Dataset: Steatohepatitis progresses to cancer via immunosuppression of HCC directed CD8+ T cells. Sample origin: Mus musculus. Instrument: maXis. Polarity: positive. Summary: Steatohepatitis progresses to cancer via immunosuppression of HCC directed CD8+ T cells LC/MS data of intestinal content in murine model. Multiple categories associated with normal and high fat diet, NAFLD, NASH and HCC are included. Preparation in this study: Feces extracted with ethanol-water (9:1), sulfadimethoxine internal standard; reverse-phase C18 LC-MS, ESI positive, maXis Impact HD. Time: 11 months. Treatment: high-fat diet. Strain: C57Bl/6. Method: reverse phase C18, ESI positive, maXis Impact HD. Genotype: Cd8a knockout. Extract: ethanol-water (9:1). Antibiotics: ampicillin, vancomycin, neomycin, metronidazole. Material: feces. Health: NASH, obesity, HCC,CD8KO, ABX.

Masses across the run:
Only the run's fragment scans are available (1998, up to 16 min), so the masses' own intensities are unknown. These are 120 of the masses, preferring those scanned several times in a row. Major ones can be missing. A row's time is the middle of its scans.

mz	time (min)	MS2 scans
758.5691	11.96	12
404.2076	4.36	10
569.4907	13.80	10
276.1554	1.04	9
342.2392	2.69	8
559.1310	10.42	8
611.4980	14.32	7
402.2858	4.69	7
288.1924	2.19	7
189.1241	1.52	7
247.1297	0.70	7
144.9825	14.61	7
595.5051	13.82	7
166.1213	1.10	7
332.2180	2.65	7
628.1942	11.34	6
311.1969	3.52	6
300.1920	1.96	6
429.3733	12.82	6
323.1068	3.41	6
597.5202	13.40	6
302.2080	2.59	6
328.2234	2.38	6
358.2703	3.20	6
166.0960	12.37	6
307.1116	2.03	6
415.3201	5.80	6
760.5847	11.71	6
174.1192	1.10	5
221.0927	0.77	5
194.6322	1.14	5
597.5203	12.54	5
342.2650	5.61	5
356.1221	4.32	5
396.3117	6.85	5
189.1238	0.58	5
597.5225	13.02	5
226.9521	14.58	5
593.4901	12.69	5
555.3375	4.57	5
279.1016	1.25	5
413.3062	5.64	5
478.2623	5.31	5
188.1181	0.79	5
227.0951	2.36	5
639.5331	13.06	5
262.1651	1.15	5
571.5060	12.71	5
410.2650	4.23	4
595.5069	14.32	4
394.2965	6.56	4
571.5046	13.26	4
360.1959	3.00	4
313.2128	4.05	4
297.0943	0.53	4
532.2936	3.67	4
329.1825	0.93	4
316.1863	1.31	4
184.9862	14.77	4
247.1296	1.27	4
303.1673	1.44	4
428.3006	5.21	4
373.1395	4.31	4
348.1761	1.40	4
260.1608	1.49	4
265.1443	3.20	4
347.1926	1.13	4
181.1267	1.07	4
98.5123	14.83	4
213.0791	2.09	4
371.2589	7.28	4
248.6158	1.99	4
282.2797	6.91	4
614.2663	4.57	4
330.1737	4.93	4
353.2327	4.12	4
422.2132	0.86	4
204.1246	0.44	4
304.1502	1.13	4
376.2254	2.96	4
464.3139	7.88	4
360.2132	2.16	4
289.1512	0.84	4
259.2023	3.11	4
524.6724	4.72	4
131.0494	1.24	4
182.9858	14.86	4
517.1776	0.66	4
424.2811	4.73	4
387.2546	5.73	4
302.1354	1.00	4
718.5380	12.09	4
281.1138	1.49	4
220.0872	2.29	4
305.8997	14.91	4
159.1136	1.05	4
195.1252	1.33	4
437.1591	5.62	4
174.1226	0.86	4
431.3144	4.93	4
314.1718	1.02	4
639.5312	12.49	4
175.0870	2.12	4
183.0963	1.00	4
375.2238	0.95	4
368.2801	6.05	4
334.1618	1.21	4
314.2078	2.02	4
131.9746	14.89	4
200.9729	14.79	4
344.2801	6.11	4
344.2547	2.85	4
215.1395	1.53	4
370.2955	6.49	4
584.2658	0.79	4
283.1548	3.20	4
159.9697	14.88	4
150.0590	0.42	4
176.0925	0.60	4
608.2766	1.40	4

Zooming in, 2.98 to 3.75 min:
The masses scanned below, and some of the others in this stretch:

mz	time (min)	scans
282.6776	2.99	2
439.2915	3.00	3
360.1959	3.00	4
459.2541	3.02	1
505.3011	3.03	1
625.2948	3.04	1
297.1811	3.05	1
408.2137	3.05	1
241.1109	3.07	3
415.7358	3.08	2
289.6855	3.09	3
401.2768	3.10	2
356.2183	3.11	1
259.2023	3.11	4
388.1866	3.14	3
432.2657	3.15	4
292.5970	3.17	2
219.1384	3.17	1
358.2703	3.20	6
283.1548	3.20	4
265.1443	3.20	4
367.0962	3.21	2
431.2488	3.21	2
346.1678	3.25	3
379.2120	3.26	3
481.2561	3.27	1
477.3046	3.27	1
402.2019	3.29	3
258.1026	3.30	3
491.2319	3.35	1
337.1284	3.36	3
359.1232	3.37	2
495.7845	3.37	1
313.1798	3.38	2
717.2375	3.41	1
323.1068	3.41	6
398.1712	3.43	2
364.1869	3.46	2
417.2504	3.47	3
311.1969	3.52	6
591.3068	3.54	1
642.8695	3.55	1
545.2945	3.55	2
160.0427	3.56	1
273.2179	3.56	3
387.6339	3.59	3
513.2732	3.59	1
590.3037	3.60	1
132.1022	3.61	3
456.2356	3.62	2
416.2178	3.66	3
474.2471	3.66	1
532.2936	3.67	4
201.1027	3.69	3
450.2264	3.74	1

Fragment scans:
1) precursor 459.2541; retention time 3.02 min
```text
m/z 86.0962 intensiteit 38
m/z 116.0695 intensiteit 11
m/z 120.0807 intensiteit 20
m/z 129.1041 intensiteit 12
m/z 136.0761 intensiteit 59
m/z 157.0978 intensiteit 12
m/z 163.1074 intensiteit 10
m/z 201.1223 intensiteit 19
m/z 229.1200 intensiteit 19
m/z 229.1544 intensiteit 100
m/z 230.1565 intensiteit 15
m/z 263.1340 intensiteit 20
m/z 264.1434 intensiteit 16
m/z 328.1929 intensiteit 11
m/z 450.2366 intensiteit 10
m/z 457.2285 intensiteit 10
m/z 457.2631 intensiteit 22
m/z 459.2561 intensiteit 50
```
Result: By mass alone: 116.0695 C5H10NO2+, 86.0962 C5H12N+.

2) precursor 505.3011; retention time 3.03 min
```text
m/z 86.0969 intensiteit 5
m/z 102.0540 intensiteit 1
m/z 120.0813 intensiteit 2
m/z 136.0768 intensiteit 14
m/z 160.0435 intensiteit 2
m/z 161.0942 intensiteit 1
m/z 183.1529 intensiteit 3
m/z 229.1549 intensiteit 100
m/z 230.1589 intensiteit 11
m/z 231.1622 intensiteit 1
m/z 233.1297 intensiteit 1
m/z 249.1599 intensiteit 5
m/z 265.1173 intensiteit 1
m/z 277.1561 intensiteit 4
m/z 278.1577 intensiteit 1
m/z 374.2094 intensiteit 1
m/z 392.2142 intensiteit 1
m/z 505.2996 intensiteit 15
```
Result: [M+H]+ of C26H40N4O6; a weak lead is CCC(C)C(NC(=O)C1CCCN1C(=O)C(NC(=O)C(N)Cc1ccc(O)cc1)C(C)CC)C(=O)O or something close to it. (p = 0.53).
Candidates for C26H40N4O6 [M+H]+, with the chance of each: CCC(C)C(NC(=O)C1CCCN1C(=O)C(NC(=O)C(N)Cc1ccc(O)cc1)C(C)CC)C(=O)O (38%) | CCC(C)C(NC(=O)C1CCCN1C(=O)C(CC(C)C)NC(=O)C(N)Cc1ccc(O)cc1)C(=O)O (in silico) (3%) | CCC(C)C(NC(=O)C(N)Cc1ccc(O)cc1)C(=O)N1CCCC1C(=O)NC(CC(C)C)C(=O)O (in silico) (3%) | not listed (56%)
Annotated peaks: 86.0969: C5H12N+ | 136.0768: C8H10NO+ | 229.1549: C11H21N2O3+ | 249.1599: C14H21N2O2+ | 505.2996: C26H41N4O6+ (precursor)

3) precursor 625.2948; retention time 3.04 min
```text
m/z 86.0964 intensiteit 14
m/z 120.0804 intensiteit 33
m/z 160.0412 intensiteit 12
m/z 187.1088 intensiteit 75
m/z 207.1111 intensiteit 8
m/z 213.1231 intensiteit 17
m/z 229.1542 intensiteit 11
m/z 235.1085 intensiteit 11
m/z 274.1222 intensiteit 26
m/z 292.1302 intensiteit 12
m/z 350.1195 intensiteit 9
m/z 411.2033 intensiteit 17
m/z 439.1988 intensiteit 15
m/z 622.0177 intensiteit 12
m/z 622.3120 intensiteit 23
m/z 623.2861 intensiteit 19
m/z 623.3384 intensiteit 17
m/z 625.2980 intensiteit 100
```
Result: By mass alone: 86.0964 C5H12N+.

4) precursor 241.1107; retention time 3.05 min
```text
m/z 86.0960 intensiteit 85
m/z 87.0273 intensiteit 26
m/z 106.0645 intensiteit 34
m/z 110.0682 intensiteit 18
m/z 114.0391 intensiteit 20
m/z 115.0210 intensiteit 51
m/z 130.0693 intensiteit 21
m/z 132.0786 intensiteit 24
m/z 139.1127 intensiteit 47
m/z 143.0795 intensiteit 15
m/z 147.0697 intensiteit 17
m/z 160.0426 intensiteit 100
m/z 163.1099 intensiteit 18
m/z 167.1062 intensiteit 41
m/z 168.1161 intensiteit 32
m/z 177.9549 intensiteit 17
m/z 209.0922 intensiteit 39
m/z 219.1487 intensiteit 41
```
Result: By mass alone: 86.0960 C5H12N+.

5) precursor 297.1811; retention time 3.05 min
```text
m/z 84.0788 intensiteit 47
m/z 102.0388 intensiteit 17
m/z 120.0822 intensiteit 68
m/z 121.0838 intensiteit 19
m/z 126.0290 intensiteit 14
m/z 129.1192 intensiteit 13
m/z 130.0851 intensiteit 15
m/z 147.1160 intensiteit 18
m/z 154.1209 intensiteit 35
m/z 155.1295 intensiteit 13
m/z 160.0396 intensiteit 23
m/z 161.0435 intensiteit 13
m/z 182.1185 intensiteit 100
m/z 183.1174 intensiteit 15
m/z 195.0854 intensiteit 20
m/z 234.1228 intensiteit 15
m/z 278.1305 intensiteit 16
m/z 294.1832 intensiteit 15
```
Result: Likely formula C15H24N2O4 ([M+H]+, ion C15H25N2O4+). A better scan would help confirm this. (p = 0.79).
Annotated peaks: 120.0822: C8H10N+ | 130.0851: C6H12NO2+ | 147.1160: C11H15+ | 154.1209: C9H16NO+ | 160.0396: C9H6NO2+ | 182.1185: C10H16NO2+ | 183.1174: C14H15+

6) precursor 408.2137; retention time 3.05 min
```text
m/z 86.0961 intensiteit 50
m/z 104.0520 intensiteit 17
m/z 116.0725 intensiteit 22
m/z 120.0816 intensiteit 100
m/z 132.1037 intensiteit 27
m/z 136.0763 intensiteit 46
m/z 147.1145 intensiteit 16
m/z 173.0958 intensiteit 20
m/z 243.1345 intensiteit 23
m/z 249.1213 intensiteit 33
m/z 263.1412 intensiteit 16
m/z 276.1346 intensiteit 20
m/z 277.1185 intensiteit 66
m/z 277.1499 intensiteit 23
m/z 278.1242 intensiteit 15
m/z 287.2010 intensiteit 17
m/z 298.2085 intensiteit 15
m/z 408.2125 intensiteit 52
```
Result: Likely formula C20H29N3O6 ([M+H]+, ion C20H30N3O6+). A better scan would help confirm this. (p = 0.76).
Candidates for C20H29N3O6 [M+H]+, with the chance of each: Leu-Glu-Phe, CC(C)CC(N)C(=O)NC(CCC(=O)O)C(=O)NC(Cc1ccccc1)C(=O)O (11%) | Glu-Ile-Phe, CCC(C)C(NC(=O)C(N)CCC(=O)O)C(=O)NC(Cc1ccccc1)C(=O)O (7%) | Ile-Glu-Phe, CCC(C)C(N)C(=O)NC(CCC(=O)O)C(=O)NC(Cc1ccccc1)C(=O)O (3%) | Glu-Leu-Phe, CC(C)CC(NC(=O)C(N)CCC(=O)O)C(=O)NC(Cc1ccccc1)C(=O)O (3%) | CCC(C)C(NC(=O)CCC(N)C(=O)O)C(=O)NC(Cc1ccccc1)C(=O)O (3%) | not listed (73%)
Annotated peaks: 86.0961: C5H12N+ | 120.0816: C8H10N+ | 136.0763: C8H10NO+ | 173.0958: C12H13O+ | 243.1345: C11H19N2O4+ | 249.1213: C13H17N2O3+ | 276.1346: C14H18N3O3+ | 277.1185: C14H17N2O4+ | 287.2010: C19H27O2+ | 408.2125: C20H30N3O6+ (precursor)

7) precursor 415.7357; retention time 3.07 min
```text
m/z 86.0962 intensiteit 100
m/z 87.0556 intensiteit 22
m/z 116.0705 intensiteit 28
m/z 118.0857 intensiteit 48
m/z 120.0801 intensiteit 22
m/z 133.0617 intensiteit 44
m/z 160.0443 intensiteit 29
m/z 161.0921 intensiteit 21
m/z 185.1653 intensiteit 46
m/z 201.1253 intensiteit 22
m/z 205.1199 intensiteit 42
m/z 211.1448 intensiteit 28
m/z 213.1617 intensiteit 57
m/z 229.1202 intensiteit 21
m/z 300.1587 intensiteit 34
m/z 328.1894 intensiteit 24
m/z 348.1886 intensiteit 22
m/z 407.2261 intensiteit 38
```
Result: By mass alone: 118.0857 C5H12NO2+, 116.0705 C5H10NO2+, 87.0556 C3H7N2O+, 86.0962 C5H12N+.

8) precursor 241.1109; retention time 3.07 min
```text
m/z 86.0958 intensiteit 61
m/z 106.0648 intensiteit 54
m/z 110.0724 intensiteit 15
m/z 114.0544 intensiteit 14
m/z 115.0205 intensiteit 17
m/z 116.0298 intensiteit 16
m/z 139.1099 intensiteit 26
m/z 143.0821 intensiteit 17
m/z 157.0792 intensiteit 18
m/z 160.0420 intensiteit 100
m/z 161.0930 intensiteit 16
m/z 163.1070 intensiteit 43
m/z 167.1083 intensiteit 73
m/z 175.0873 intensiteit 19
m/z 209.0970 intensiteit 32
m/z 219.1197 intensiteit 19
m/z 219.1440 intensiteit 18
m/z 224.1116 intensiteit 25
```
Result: By mass alone: 86.0958 C5H12N+.

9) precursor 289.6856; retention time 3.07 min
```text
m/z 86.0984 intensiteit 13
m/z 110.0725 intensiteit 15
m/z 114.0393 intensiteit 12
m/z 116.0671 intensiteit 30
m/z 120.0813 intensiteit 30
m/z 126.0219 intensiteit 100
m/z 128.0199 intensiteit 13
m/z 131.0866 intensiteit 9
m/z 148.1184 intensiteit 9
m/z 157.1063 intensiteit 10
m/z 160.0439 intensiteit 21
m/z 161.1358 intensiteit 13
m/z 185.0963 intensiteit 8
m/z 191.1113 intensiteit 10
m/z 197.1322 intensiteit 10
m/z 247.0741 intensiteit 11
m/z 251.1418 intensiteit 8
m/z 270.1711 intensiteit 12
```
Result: Not annotated.

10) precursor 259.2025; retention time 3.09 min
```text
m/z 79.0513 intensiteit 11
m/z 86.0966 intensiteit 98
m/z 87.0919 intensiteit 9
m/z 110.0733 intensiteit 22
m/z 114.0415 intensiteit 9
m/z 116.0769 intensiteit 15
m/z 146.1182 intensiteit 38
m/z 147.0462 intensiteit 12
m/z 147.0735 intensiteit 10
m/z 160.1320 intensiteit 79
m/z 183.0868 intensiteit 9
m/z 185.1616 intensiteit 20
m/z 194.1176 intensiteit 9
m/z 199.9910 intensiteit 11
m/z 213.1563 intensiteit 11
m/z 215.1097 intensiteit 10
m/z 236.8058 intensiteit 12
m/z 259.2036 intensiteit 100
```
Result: Best ion formula, uncertain: C13H27N2O3+. (p = 0.62).
Annotated peaks: 86.0966: C5H12N+ | 87.0919: C4H11N2+ | 146.1182: C7H16NO2+ | 160.1320: C8H18NO2+ | 259.2036: C13H27N2O3+ (precursor)

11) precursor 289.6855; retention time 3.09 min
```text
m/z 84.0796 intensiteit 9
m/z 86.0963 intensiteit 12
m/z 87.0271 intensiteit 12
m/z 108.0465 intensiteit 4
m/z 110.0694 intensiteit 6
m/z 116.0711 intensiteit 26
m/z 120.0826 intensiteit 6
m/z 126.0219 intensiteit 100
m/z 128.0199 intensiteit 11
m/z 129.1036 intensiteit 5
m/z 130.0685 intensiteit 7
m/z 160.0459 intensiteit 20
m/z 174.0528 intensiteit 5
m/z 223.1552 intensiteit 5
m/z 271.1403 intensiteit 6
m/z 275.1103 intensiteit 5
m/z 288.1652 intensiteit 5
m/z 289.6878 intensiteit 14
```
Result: By mass alone: 86.0963 C5H12N+, 84.0796 C5H10N+.

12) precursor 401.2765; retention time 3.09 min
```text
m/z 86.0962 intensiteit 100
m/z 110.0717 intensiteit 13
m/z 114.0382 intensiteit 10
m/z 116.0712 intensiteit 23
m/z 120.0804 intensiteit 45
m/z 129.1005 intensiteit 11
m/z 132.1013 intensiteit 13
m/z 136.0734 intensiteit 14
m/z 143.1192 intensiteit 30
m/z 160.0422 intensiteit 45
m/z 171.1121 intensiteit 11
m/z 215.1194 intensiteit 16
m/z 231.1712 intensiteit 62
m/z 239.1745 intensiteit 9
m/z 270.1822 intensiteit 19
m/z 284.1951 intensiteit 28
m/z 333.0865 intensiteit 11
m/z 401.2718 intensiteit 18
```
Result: Likely formula C19H36N4O5 ([M+H]+, ion C19H37N4O5+). A better scan would help confirm this. (p = 0.89).
Annotated peaks: 86.0962: C5H12N+ | 110.0717: C5H8N3+ | 116.0712: C5H10NO2+ | 120.0804: C8H10N+ | 129.1005: C6H13N2O+ | 132.1013: C6H14NO2+ | 143.1192: C7H15N2O+ | 171.1121: C8H15N2O2+ | 215.1194: C13H15N2O+ | 231.1712: C11H23N2O3+ | 239.1745: C13H23N2O2+ | 284.1951: C14H26N3O3+ | 401.2718: C19H37N4O5+ (precursor)

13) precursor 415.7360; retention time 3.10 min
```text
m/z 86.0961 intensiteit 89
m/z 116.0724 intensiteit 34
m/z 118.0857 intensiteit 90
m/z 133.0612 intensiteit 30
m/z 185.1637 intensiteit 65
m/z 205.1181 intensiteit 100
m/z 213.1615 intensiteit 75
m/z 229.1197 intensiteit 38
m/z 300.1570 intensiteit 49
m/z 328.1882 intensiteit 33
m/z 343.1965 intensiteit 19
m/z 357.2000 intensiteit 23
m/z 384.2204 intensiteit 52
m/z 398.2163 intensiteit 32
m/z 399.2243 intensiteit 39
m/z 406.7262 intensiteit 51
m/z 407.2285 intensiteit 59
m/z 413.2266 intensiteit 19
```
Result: By mass alone: 118.0857 C5H12NO2+, 86.0961 C5H12N+.

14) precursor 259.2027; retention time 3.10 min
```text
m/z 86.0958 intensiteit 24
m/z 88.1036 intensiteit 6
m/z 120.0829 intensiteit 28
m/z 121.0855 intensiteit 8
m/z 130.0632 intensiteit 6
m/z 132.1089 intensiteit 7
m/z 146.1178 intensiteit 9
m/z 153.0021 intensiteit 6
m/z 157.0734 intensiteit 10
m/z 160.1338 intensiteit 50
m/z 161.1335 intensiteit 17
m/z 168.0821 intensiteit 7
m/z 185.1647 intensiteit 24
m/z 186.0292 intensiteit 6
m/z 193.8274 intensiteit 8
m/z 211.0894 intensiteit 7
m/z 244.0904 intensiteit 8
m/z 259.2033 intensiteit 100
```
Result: Likely formula C13H26N2O3 ([M+H]+, ion C13H27N2O3+). A better scan would help confirm this. (p = 0.86).
Annotated peaks: 86.0958: C5H12N+ | 146.1178: C7H16NO2+ | 160.1338: C8H18NO2+ | 161.1335: C12H17+ | 185.1647: C10H21N2O+ | 259.2033: C13H27N2O3+ (precursor)

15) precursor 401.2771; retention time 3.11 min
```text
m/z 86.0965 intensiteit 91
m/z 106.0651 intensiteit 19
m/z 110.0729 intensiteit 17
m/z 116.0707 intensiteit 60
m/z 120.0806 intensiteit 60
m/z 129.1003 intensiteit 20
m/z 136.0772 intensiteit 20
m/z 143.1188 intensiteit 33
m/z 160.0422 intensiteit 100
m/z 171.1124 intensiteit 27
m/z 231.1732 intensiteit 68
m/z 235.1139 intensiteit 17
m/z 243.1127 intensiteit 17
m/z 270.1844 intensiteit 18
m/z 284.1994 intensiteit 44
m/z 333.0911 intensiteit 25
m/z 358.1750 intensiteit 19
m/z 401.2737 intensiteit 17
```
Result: Likely formula C19H36N4O5 ([M+H]+, ion C19H37N4O5+). A better scan would help confirm this. (p = 0.89).
Annotated peaks: 86.0965: C5H12N+ | 106.0651: C7H8N+ | 116.0707: C5H10NO2+ | 120.0806: C8H10N+ | 136.0772: C8H10NO+ | 143.1188: C7H15N2O+ | 171.1124: C8H15N2O2+ | 231.1732: C16H23O+ | 270.1844: C18H24NO+ | 401.2737: C19H37N4O5+ (precursor)

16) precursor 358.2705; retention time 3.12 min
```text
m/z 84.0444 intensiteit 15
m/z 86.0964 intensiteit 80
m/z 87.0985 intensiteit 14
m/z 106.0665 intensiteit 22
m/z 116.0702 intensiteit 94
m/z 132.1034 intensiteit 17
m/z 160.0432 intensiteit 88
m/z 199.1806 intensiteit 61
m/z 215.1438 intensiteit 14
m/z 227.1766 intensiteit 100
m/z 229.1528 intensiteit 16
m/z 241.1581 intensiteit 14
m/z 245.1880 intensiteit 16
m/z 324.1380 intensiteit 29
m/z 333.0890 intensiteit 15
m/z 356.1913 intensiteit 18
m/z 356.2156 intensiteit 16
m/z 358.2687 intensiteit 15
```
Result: Best ion formula, uncertain: C18H36N3O4+. A better scan would help confirm this. (p = 0.88).
Candidates for C18H35N3O4 [M+H]+, with the chance of each: Leu-leu-leu, CC(C)CC(N)C(=O)NC(CC(C)C)C(=O)NC(CC(C)C)C(=O)O (11%) | Ile-Ile-Ile, CCC(C)C(N)C(=O)NC(C(=O)NC(C(=O)O)C(C)CC)C(C)CC (9%) | Leu-Ile-Ile, CCC(C)C(NC(=O)C(NC(=O)C(N)CC(C)C)C(C)CC)C(=O)O (6%) | Leu-Leu-Ile, CCC(C)C(NC(=O)C(CC(C)C)NC(=O)C(N)CC(C)C)C(=O)O (4%) | Ile-Ile-Leu, CCC(C)C(N)C(=O)NC(C(=O)NC(CC(C)C)C(=O)O)C(C)CC (3%) | not listed (67%)
Annotated peaks: 84.0444: C4H6NO+ | 86.0964: C5H12N+ | 106.0665: C7H8N+ | 116.0702: C5H10NO2+ | 132.1034: C6H14NO2+ | 199.1806: C11H23N2O+ | 215.1438: C15H19O+ | 227.1766: C12H23N2O2+ | 229.1528: C11H21N2O3+ | 358.2687: C18H36N3O4+ (precursor)

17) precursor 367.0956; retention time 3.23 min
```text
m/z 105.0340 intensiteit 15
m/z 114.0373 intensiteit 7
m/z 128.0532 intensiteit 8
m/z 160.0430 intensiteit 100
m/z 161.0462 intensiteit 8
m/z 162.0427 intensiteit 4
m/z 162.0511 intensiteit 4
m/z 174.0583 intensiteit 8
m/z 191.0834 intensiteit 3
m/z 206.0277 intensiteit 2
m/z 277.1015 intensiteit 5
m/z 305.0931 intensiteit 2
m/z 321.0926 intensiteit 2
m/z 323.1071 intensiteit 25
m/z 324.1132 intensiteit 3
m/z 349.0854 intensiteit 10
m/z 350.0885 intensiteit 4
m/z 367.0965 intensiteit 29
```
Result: Likely formula C16H18N2O6S ([M+H]+, ion C16H19N2O6S+). (p = 0.97).
Candidates for C16H18N2O6S [M+H]+, with the chance of each: CC1(C)SC(C(NC(=O)C(=O)c2ccccc2)C(=O)O)NC1C(=O)O (in silico) (15%) | CC1(C)SC(C(=O)C(NC(=O)c2ccccc2)C(=O)O)NC1C(=O)O (in silico) (6%) | not listed (79%)
Annotated peaks: 105.0340: C7H5O+ | 114.0373: C5H8NS+ | 128.0532: C6H10NS+ | 160.0430: C6H10NO2S+ | 174.0583: C7H12NO2S+ | 277.1015: C14H17N2O2S+ | 323.1071: C15H19N2O4S+ | 349.0854: C16H17N2O5S+ | 367.0965: C16H19N2O6S+ (precursor)

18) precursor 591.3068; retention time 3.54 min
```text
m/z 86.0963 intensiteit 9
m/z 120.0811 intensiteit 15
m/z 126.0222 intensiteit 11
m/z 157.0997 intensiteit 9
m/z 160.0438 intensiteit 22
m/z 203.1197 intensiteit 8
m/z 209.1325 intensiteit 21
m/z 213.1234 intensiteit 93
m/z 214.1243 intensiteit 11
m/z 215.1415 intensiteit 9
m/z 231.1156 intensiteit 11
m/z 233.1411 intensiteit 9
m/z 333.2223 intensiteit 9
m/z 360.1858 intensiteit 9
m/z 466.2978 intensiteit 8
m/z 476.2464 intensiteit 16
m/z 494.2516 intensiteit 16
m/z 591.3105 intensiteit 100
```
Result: By mass alone: 120.0811 C8H10N+, 86.0963 C5H12N+.

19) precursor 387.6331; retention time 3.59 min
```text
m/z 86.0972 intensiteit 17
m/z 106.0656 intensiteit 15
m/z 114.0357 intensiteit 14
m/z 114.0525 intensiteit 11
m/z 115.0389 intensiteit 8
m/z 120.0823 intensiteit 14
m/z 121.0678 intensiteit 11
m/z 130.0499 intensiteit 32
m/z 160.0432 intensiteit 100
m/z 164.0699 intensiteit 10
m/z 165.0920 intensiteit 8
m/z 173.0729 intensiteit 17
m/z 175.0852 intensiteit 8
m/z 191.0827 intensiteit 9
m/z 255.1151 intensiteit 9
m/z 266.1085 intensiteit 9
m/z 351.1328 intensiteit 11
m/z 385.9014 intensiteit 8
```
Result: By mass alone: 106.0656 C7H8N+, 86.0972 C5H12N+.

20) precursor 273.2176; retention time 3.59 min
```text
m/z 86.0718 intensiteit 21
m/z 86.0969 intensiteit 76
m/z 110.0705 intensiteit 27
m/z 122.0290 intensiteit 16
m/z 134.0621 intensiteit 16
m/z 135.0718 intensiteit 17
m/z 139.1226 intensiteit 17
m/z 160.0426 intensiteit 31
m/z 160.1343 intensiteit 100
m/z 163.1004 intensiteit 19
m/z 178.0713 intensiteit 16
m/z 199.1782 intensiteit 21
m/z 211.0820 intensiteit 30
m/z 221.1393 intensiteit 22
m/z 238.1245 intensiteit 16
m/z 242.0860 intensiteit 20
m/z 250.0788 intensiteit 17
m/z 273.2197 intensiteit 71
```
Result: The ion is C14H29N2O3+. A better scan would help confirm this. Much of the strong signal is not assigned to this ion.

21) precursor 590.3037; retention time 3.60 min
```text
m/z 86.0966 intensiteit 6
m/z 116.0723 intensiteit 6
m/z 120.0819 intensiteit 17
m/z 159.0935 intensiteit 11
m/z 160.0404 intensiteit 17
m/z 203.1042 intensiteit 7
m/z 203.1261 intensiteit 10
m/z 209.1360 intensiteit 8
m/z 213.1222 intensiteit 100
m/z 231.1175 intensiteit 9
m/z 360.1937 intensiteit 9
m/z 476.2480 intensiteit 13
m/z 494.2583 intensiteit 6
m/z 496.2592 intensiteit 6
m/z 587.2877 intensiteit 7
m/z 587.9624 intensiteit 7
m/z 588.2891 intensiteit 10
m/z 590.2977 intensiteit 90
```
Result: Likely formula C29H43N5O6S ([M+H]+, ion C29H44N5O6S+). A better scan would help confirm this. (p = 0.81).
Candidates for C29H43N5O6S [M+H]+, with the chance of each: CSCCC(NC(=O)C(N)C(C)C)C(=O)NC(Cc1ccccc1)C(=O)N1CCCC1C(=O)N1CCCC1C(=O)O (in silico) (16%) | not listed (84%)
Annotated peaks: 86.0966: C5H12N+ | 120.0819: C8H10N+ | 159.0935: C7H15N2S+ | 160.0404: C9H6NO2+ | 203.1042: C8H15N2O4+ | 213.1222: C10H17N2O3+ | 590.2977: C29H44N5O6S+ (precursor)

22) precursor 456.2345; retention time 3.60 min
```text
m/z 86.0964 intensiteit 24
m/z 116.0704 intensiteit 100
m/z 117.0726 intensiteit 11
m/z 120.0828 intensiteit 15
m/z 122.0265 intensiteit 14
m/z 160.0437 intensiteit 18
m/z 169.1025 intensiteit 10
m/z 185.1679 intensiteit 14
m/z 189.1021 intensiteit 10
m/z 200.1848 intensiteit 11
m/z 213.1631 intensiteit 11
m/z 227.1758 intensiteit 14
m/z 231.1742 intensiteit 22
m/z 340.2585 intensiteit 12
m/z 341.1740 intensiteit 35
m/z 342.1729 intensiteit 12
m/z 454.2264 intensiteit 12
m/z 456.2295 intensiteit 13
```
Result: By mass alone: 116.0704 C5H10NO2+, 86.0964 C5H12N+.

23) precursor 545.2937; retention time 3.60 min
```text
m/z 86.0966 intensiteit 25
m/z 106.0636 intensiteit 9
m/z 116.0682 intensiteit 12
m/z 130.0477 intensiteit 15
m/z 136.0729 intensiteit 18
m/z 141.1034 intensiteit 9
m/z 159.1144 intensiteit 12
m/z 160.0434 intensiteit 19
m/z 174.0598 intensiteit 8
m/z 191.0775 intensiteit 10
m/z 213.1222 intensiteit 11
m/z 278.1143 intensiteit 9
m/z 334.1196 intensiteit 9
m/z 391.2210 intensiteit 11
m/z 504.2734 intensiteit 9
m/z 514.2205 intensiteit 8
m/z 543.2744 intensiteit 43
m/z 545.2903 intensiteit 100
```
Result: Best ion formula, uncertain: C23H41N6O9+. The call may need more than this one scan. (p = 0.65).
Candidates for C23H40N6O9 [M+H]+, with the chance of each: CC(=O)NC(C)C(=O)NC(CO)C(=O)NCC(=O)NC(C(=O)NC(C)C(=O)NC(C(=O)O)C(C)C)C(C)C (in silico) (10%) | not listed (90%)
Annotated peaks: 86.0966: C5H12N+ | 106.0636: C7H8N+ | 141.1034: C7H13N2O+ | 159.1144: C7H15N2O2+ | 191.0775: C5H11N4O4+ | 213.1222: C10H17N2O3+ | 278.1143: C13H16N3O4+ | 545.2903: C23H41N6O9+ (precursor)

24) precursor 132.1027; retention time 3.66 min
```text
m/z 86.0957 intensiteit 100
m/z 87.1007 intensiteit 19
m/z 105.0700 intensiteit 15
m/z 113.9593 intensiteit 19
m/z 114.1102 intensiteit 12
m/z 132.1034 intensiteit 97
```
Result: [M+H]+ of C6H13NO2; a weak lead is Leucine, CC(C)CC(N)C(=O)O or something close to it. (p = 0.57). Likely class: Carboxylic acids and derivatives. A better scan would help confirm this.
Annotated peaks: 86.0957: C5H12N+ | 132.1034: C6H14NO2+ (precursor)

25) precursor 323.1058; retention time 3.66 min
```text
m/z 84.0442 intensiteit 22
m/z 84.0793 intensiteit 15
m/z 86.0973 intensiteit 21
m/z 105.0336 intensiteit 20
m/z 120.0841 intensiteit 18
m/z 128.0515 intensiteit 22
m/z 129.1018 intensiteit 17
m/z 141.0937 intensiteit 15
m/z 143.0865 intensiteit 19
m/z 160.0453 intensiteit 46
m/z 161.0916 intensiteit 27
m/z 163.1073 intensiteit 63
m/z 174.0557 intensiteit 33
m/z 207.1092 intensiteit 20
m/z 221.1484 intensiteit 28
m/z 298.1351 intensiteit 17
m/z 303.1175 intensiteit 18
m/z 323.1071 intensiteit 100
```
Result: Best ion formula, uncertain: C15H19N2O4S+. A better scan would help confirm this.

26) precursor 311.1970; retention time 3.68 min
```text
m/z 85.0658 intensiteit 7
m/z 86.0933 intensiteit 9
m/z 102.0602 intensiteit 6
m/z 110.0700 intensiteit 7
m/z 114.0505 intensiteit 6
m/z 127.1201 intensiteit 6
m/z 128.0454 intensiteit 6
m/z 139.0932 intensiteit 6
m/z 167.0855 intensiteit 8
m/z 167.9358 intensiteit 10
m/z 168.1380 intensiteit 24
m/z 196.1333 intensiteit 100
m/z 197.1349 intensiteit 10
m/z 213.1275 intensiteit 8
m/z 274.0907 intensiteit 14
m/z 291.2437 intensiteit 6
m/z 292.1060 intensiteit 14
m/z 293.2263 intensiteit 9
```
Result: Best ion formula, uncertain: C16H27N2O4+. (p = 0.57).
Annotated peaks: 85.0658: C5H9O+ | 167.0855: C13H11+ | 168.1380: C10H18NO+ | 196.1333: C11H18NO2+ | 213.1275: C15H17O+

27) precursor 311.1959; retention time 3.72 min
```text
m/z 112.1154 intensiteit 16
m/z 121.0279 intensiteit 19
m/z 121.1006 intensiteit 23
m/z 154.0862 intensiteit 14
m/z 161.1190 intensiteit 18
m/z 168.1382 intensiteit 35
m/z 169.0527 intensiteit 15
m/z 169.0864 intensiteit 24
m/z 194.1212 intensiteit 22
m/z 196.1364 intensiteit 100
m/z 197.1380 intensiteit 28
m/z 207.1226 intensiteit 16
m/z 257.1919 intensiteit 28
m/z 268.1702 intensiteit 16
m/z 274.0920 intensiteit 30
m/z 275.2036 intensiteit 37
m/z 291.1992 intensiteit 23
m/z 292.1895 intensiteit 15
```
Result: Best ion formula, uncertain: C16H27N2O4+. A better scan would help confirm this. Much of the strong signal is not assigned to this ion.

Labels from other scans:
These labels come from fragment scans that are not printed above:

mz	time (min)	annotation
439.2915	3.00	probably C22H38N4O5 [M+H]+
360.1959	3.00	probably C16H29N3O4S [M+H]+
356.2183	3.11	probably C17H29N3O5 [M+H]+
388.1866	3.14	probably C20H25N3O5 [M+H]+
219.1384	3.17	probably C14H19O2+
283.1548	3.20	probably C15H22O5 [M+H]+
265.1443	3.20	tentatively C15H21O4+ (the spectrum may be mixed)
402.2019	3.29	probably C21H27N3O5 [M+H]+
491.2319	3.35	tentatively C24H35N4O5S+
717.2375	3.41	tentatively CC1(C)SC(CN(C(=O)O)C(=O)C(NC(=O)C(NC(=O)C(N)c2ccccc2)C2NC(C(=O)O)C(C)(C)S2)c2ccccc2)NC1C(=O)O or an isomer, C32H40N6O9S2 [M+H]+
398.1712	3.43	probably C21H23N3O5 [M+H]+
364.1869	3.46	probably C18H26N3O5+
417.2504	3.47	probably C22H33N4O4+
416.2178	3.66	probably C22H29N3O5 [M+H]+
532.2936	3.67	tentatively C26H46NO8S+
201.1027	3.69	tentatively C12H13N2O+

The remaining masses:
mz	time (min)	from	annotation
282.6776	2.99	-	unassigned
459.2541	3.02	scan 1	unassigned
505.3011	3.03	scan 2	tentatively CCC(C)C(NC(=O)C1CCCN1C(=O)C(NC(=O)C(N)Cc1ccc(O)cc1)C(C)CC)C(=O)O or an isomer, C26H40N4O6 [M+H]+
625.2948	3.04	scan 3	unassigned
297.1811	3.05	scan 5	probably C15H24N2O4 [M+H]+
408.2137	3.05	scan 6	probably C20H29N3O6 [M+H]+
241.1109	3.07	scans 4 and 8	unassigned
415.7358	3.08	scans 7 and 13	unassigned
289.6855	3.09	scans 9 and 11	unassigned
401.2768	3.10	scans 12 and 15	probably C19H36N4O5 [M+H]+
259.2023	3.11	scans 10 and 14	probably C13H26N2O3 [M+H]+
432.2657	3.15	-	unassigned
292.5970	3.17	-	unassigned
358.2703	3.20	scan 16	tentatively C18H36N3O4+
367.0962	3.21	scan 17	probably C16H18N2O6S [M+H]+
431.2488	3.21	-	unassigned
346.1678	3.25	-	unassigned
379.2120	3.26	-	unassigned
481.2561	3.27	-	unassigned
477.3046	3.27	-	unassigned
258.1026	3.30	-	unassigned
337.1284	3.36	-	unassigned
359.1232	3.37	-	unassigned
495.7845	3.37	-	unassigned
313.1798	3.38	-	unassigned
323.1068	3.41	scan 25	tentatively C15H19N2O4S+
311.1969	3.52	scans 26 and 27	tentatively C16H27N2O4+
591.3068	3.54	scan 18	unassigned
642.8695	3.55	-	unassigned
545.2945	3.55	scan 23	tentatively C23H41N6O9+
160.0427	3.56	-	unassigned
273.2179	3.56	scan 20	probably C14H29N2O3+ (the spectrum may be mixed)
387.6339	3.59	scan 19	unassigned
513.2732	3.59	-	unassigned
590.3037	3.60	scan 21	probably C29H43N5O6S [M+H]+
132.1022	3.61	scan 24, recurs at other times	tentatively Leucine or an isomer, C6H13NO2 [M+H]+ (perhaps background, or a peak's tail)
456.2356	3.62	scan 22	unassigned
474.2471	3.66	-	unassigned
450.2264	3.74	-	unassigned